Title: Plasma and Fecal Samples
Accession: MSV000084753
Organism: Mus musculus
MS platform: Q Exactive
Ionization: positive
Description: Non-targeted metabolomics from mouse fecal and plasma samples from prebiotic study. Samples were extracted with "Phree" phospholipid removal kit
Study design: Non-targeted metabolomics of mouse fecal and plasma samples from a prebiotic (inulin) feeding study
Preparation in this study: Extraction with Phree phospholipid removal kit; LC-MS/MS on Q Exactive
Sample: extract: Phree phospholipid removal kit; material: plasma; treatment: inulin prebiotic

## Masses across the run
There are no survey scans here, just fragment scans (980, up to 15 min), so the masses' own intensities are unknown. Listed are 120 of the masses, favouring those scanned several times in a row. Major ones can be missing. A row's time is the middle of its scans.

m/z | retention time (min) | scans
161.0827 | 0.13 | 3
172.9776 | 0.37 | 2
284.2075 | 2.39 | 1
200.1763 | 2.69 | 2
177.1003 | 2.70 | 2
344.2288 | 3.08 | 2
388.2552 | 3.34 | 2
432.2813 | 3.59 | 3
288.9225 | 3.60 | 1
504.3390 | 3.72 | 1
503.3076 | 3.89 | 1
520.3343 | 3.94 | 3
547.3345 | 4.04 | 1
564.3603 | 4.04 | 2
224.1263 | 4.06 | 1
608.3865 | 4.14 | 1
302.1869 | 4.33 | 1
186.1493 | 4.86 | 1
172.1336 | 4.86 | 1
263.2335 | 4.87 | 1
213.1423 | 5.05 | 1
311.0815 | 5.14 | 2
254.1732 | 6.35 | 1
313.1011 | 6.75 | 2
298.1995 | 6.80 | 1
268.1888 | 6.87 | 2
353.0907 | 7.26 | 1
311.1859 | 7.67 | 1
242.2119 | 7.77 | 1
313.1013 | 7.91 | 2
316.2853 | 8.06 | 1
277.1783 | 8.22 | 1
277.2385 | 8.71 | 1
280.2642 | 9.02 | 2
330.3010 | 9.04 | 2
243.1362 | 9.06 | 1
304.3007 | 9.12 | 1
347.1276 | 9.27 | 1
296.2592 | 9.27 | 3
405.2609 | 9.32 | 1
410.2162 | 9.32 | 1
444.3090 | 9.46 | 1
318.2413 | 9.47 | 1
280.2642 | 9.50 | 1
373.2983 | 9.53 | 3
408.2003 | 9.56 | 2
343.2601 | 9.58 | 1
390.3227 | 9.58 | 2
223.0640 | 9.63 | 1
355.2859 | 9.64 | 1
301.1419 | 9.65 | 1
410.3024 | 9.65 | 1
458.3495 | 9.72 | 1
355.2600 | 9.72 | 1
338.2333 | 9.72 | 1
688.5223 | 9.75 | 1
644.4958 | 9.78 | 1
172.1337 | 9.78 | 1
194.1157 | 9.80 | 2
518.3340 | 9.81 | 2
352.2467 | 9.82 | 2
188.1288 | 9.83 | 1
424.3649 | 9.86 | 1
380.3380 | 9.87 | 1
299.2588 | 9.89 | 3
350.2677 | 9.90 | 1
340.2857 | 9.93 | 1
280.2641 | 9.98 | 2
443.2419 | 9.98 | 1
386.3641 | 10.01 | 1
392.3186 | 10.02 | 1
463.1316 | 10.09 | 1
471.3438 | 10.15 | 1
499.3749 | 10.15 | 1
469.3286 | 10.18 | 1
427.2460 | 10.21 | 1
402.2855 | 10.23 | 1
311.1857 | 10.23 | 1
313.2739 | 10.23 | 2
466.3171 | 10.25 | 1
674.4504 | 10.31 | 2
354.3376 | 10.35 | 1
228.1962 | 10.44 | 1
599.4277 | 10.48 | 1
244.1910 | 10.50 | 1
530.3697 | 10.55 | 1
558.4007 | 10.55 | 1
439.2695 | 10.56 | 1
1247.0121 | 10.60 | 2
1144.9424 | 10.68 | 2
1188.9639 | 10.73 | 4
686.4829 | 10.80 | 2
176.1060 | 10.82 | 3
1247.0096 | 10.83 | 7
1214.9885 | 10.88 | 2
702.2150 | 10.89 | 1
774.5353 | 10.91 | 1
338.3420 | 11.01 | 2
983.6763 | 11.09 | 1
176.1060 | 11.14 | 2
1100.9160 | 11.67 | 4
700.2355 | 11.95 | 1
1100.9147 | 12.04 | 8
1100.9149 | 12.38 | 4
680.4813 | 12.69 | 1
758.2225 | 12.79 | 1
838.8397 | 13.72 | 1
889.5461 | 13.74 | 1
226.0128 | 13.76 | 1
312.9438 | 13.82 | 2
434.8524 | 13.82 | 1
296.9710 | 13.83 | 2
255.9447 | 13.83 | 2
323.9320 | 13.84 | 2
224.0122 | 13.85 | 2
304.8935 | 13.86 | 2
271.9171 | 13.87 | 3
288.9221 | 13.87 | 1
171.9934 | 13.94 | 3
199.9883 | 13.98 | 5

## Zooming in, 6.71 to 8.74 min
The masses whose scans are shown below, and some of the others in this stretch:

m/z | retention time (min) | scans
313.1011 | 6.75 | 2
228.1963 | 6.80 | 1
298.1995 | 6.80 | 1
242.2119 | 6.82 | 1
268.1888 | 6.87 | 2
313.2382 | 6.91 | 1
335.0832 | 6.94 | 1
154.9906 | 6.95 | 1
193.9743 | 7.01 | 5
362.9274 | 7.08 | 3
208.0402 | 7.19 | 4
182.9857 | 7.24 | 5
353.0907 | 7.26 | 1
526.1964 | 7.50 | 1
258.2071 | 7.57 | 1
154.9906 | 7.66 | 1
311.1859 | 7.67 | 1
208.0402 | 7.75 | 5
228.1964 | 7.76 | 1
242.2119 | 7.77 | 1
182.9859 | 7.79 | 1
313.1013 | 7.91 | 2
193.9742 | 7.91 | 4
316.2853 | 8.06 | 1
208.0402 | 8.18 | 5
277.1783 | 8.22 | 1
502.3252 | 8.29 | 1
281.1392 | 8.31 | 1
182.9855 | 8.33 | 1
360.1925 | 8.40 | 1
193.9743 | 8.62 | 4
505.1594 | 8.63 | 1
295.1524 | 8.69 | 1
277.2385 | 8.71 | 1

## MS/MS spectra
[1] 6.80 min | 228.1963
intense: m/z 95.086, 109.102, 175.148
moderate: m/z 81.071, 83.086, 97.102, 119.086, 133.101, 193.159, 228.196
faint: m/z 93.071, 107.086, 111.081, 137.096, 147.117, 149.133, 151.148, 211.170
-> The ion is C13H26NO2+. Estimated probability 1.00. Class: Fatty Acyls.
Peaks: 81.071 C6H9+ | 83.086 C6H11+ | 93.071 C7H9+ | 95.086 C7H11+ | 97.102 C7H13+ | 107.086 C8H11+ | 109.102 C8H13+ | 111.081 C7H11O+ | 119.086 C9H11+ | 133.101 C10H13+ | 147.117 C11H15+ | 149.133 C11H17+ | 151.148 C11H19+ (loss of C2H7NO2) | 175.148 C13H19+ (loss of 2 H2O + NH3) | 193.159 C13H21O+ (loss of H2O + NH3) | 211.170 C13H23O2+ (loss of NH3) | 228.196 C13H26NO2+ precursor

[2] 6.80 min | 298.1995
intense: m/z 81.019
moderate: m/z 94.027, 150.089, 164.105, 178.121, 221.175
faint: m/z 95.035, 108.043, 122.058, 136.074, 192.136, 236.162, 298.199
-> Formula candidates: C14H29NNaO4+ 0.25. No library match.

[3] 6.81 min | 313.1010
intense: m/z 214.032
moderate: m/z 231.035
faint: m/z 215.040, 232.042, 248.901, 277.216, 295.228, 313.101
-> Ion formula probably C17H17N2O2S+. Estimated probability 0.69.
Peaks: 214.032 C12H8NOS+ (loss of C5H9NO) | 231.035 C12H9NO2S+• | 313.101 C17H17N2O2S+ precursor

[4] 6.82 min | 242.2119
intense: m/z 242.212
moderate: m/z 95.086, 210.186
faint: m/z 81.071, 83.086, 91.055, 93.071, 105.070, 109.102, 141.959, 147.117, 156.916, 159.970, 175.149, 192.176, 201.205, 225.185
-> [M+H]+ of C14H27NO2; a weak lead is methyl (Z)-13-aminotridec-8-enoate, COC(=O)CCCCCCC=CCCCCN or something close to it. Estimated probability 0.58.
Peaks: 81.071 C6H9+ | 83.086 C6H11+ | 91.055 C7H7+ | 93.071 C7H9+ | 95.086 C7H11+ | 105.070 C8H9+ | 109.102 C8H13+ | 147.117 C11H15+ | 175.149 C13H19+ | 192.176 C13H22N+ | 210.186 C13H24NO+ (loss of CH4O) | 225.185 C14H25O2+ (loss of NH3) | 242.212 C14H28NO2+ precursor

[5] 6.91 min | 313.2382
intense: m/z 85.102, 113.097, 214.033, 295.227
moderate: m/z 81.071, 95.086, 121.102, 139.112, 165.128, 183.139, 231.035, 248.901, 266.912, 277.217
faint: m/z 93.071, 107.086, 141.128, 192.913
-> The ion is C18H33O4+. Estimated probability 0.96.
Peaks: 81.071 C6H9+ | 85.102 C6H13+ | 93.071 C7H9+ | 95.086 C7H11+ | 107.086 C8H11+ | 113.097 C7H13O+ | 121.102 C9H13+ | 139.112 C9H15O+ | 141.128 C9H17O+ | 165.128 C11H17O+ | 183.139 C11H19O2+ | 277.217 C18H29O2+ (loss of 2 H2O) | 295.227 C18H31O3+ (loss of H2O)
Chance of each structure for C18H32O4 [M+H]+: 10,12-dioxooctadecanoic acid, CCCCCCC(=O)CC(=O)CCCCCCCCC(=O)O: 18% | none of these: 82%

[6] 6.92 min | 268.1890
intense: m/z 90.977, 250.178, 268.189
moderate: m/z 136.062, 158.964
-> Precursor loses H2O to 250.178. Low-mass fragments fit 136.062 C5H6N5+. Commonly read as 136.062 (protonated adenine), though other structures fit. No confident formula. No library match.

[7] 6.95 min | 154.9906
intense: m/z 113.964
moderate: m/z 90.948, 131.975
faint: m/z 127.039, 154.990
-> Reads as iron adduct ion (FeC4H7N2O+). Estimated probability 0.92.

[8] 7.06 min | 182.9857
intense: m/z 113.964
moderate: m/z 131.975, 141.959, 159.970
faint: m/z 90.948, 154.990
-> Reads as inorganic or metal-containing ion. Estimated probability 0.80.

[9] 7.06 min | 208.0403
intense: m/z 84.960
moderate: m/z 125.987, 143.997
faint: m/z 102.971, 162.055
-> Reads as calcium adduct ion (CaC7H10N3O2+). Estimated probability 0.80.

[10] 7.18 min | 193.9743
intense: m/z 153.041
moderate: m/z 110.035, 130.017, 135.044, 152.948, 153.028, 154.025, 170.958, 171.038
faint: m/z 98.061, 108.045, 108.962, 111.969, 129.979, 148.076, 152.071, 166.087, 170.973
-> Reads as inorganic or metal-containing ion. A better scan would help confirm this. Estimated probability 0.78.

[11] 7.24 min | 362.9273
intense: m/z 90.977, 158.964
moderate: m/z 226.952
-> Reads as salt cluster ion. Estimated probability 0.94.

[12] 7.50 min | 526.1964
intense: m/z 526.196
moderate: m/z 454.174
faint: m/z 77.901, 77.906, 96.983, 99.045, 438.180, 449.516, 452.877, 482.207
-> Precursor loses CO2 to 482.207. Low-mass fragments fit 99.045 C5H7O2+. Formula candidates: C23H33N3O9P+ 0.19. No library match.

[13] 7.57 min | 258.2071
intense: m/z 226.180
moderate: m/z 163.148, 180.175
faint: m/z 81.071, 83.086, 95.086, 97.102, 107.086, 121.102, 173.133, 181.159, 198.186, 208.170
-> C14H28NO3+; most likely C14H27NO3 as [M+H]+. No structure assigned. Estimated probability 0.99. Class: Fatty Acyls.
Peaks: 81.071 C6H9+ | 83.086 C6H11+ | 95.086 C7H11+ | 97.102 C7H13+ | 107.086 C8H11+ | 121.102 C9H13+ | 163.148 C12H19+ | 173.133 C13H17+ | 180.175 C12H22N+ (loss of C2H6O3) | 181.159 C12H21O+ (loss of C2H7NO2) | 198.186 C12H24NO+ (loss of C2H4O2) | 208.170 C13H22NO+ | 226.180 C13H24NO2+ (loss of CH4O)
Chance of each structure for C14H27NO3 [M+H]+: COC(=O)CCCCCCCCCCCC(N)=O (in silico): 9% | 14-amino-14-oxotetradecanoic acid, NC(=O)CCCCCCCCCCCCC(=O)O (in silico): 3% | none of these: 88%

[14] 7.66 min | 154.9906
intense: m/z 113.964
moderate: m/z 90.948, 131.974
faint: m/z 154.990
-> Reads as inorganic or metal-containing ion. Estimated probability 0.80.

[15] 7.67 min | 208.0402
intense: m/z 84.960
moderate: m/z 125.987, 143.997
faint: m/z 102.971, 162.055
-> Reads as calcium adduct ion (CaC7H10N3O2+). Estimated probability 0.80.

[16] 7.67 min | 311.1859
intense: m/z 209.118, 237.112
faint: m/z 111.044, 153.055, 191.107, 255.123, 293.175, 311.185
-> C17H27O5+; most likely C17H26O5 as [M+H]+. No structure assigned. Estimated probability 0.83.
Peaks: 111.044 C6H7O2+ | 153.055 C8H9O3+ | 191.107 C12H15O2+ | 209.118 C12H17O3+ | 237.112 C13H17O4+ (loss of C4H10O) | 255.123 C13H19O5+ (loss of C4H8) | 311.185 C17H27O5+ precursor

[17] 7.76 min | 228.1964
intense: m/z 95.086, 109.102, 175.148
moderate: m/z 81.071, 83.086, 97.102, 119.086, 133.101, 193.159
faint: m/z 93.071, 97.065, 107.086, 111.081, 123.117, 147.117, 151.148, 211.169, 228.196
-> The ion is C13H26NO2+. Estimated probability 1.00. Class: Fatty Acyls.
Peaks: 81.071 C6H9+ | 83.086 C6H11+ | 93.071 C7H9+ | 95.086 C7H11+ | 97.065 C6H9O+ | 97.102 C7H13+ | 107.086 C8H11+ | 109.102 C8H13+ | 111.081 C7H11O+ | 119.086 C9H11+ | 123.117 C9H15+ | 133.101 C10H13+ | 147.117 C11H15+ | 151.148 C11H19+ (loss of C2H7NO2) | 175.148 C13H19+ (loss of 2 H2O + NH3) | 193.159 C13H21O+ (loss of H2O + NH3) | 211.169 C13H23O2+ (loss of NH3) | 228.196 C13H26NO2+ precursor

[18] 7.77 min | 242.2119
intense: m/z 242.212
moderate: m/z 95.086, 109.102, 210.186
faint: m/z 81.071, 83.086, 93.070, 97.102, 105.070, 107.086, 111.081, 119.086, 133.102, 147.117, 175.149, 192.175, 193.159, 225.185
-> The ion is C14H28NO2+. Estimated probability 1.00.
Peaks: 81.071 C6H9+ | 83.086 C6H11+ | 93.070 C7H9+ | 95.086 C7H11+ | 97.102 C7H13+ | 105.070 C8H9+ | 107.086 C8H11+ | 109.102 C8H13+ | 111.081 C7H11O+ | 119.086 C9H11+ | 133.102 C10H13+ | 147.117 C11H15+ | 175.149 C13H19+ | 192.175 C13H22N+ | 193.159 C13H21O+ | 210.186 C13H24NO+ (loss of CH4O) | 225.185 C14H25O2+ (loss of NH3) | 242.212 C14H28NO2+ precursor

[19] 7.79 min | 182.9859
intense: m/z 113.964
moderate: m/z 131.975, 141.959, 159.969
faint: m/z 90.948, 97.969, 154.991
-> Reads as inorganic or metal-containing ion. Estimated probability 0.80.

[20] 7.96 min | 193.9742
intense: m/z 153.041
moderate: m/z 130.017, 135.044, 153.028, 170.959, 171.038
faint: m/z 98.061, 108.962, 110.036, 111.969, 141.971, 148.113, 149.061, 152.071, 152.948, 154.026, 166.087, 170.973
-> No confident formula. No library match.

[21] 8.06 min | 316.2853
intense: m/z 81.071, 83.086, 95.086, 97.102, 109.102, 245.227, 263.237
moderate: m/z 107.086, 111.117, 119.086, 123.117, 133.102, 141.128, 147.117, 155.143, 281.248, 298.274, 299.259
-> The ion is C18H38NO3+. Estimated probability 1.00.
Peaks: 81.071 C6H9+ | 83.086 C6H11+ | 95.086 C7H11+ | 97.102 C7H13+ | 107.086 C8H11+ | 109.102 C8H13+ | 111.117 C8H15+ | 119.086 C9H11+ | 123.117 C9H15+ | 133.102 C10H13+ | 141.128 C9H17O+ | 147.117 C11H15+ | 155.143 C10H19O+ | 245.227 C18H29+ | 263.237 C18H31O+ (loss of 2 H2O + NH3) | 281.248 C18H33O2+ (loss of H2O + NH3) | 299.259 C18H35O3+ (loss of NH3)

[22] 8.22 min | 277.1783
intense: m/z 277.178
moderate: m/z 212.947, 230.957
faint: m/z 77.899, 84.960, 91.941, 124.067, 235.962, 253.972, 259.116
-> Reads as inorganic or metal-containing ion. Estimated probability 0.80.

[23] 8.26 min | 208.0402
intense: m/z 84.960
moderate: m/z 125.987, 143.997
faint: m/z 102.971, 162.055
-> Reads as calcium adduct ion (CaC7H10N3O2+). Estimated probability 0.80.

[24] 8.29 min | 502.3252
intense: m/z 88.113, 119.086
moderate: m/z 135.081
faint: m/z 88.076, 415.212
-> Low-mass fragments fit 135.081 C9H11O+, 119.086 C9H11+, 88.113 C5H14N+, 88.076 C4H10NO+. No confident formula. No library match.

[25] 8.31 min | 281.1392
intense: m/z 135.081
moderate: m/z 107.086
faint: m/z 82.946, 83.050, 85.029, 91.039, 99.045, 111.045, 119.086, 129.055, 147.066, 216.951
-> The ion is C15H21O5+. Estimated probability 0.99.
Peaks: 83.050 C5H7O+ | 85.029 C4H5O2+ | 91.039 C3H7O3+ | 99.045 C5H7O2+ | 107.086 C8H11+ | 111.045 C6H7O2+ | 119.086 C9H11+ | 129.055 C6H9O3+ | 135.081 C9H11O+ | 147.066 C6H11O4+
Chance of each structure for C15H22O6 [M+H-H2O]+: Cc1ccc(C2OC(CO)C(O)C(C(O)CO)O2)cc1C: 9% | Cc1ccc(C2OCC(O)C(C(O)C(O)CO)O2)c(C)c1: 5% | none of these: 86%

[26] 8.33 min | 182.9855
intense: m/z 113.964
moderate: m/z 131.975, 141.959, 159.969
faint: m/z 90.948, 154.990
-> Reads as inorganic or metal-containing ion. Estimated probability 0.80.

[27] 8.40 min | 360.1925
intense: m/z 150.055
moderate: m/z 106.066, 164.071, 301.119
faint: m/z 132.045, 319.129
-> C19H26N3O4+; most likely C19H22N2O4 as [M+NH4]+. No structure assigned. Estimated probability 0.97. Class: Benzene and substituted derivatives.
Peaks: 106.066 C7H8N+ | 132.045 C8H6NO+ | 150.055 C8H8NO2+ | 164.071 C9H10NO2+ | 301.119 C16H17N2O4+ (loss of C3H9N)
Chance of each structure for C19H22N2O4 [M+NH4]+: COC(=O)Nc1ccc(Cc2ccc(NC(=O)OC(C)C)cc2)cc1 (in silico): 21% | CCCOC(=O)Nc1ccc(Cc2ccc(NC(=O)OC)cc2)cc1: 5% | none of these: 74%

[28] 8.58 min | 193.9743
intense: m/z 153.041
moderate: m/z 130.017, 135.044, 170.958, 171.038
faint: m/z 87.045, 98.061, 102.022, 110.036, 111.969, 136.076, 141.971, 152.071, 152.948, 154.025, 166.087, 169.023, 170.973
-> No confident formula. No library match.

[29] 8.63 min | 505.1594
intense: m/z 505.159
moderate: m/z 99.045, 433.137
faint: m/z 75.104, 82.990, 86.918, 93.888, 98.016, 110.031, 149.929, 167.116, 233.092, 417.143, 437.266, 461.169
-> Precursor loses CO2 to 461.169. Low-mass fragments fit 99.045 C5H7O2+. Formula candidates: C25H26N2NaO8+ 0.42; C20H30N2O11P+ 0.37; C22H30KN2O9+ 0.21. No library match.

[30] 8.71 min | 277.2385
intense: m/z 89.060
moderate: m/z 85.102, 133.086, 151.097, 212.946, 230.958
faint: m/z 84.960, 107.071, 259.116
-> C15H33O4+; most likely C15H32O4 as [M+H]+. No structure assigned. A better scan would help confirm this. Estimated probability 0.70.
Peaks: 85.102 C6H13+ | 107.071 C4H11O3+ | 151.097 C6H15O4+
Chance of each structure for C15H32O4 [M+H]+: 2-[2-(2-nonoxyethoxy)ethoxy]ethanol, CCCCCCCCCOCCOCCOCCO: 45% | none of these: 55%

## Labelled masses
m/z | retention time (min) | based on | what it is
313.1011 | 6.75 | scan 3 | tentatively C17H17N2O2S+
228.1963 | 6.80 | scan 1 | C13H26NO2+
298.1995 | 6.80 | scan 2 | unknown
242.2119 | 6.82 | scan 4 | tentatively methyl (Z)-13-aminotridec-8-enoate or an isomer, C14H27NO2 [M+H]+
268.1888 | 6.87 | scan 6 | unknown
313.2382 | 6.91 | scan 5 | C18H33O4+
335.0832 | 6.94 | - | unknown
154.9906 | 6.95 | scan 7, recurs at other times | probably an iron adduct ion (perhaps background, or a peak's tail)
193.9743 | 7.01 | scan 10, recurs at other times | probably an inorganic or metal-containing ion (perhaps background, or a peak's tail)
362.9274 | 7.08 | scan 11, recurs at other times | probably a salt cluster ion (perhaps background, or a peak's tail)
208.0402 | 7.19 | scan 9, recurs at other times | probably a calcium adduct ion (perhaps background, or a peak's tail)
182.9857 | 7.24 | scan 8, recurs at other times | probably an inorganic or metal-containing ion (perhaps background, or a peak's tail)
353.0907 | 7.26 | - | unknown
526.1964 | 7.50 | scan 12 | unknown
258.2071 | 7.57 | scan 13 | probably C14H27NO3 [M+H]+
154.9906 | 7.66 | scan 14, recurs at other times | probably an inorganic or metal-containing ion (perhaps background, or a peak's tail)
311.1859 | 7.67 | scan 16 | probably C17H26O5 [M+H]+
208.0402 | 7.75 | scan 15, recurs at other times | probably a calcium adduct ion (perhaps background, or a peak's tail)
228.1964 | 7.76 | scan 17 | C13H26NO2+
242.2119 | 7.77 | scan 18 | C14H28NO2+
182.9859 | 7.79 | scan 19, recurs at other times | probably an inorganic or metal-containing ion (perhaps background, or a peak's tail)
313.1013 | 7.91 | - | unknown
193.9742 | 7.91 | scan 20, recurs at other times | unknown (perhaps background, or a peak's tail)
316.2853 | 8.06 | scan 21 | C18H38NO3+
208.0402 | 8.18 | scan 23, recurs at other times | probably a calcium adduct ion (perhaps background, or a peak's tail)
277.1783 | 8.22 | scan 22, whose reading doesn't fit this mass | unknown
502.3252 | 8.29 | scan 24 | unknown
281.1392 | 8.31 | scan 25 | C15H21O5+
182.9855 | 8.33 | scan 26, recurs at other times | probably an inorganic or metal-containing ion (perhaps background, or a peak's tail)
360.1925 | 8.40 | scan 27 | probably C19H22N2O4 [M+NH4]+
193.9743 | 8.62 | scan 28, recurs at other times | unknown (perhaps background, or a peak's tail)
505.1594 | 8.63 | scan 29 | unknown
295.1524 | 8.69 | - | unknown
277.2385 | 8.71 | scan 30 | probably C15H32O4 [M+H]+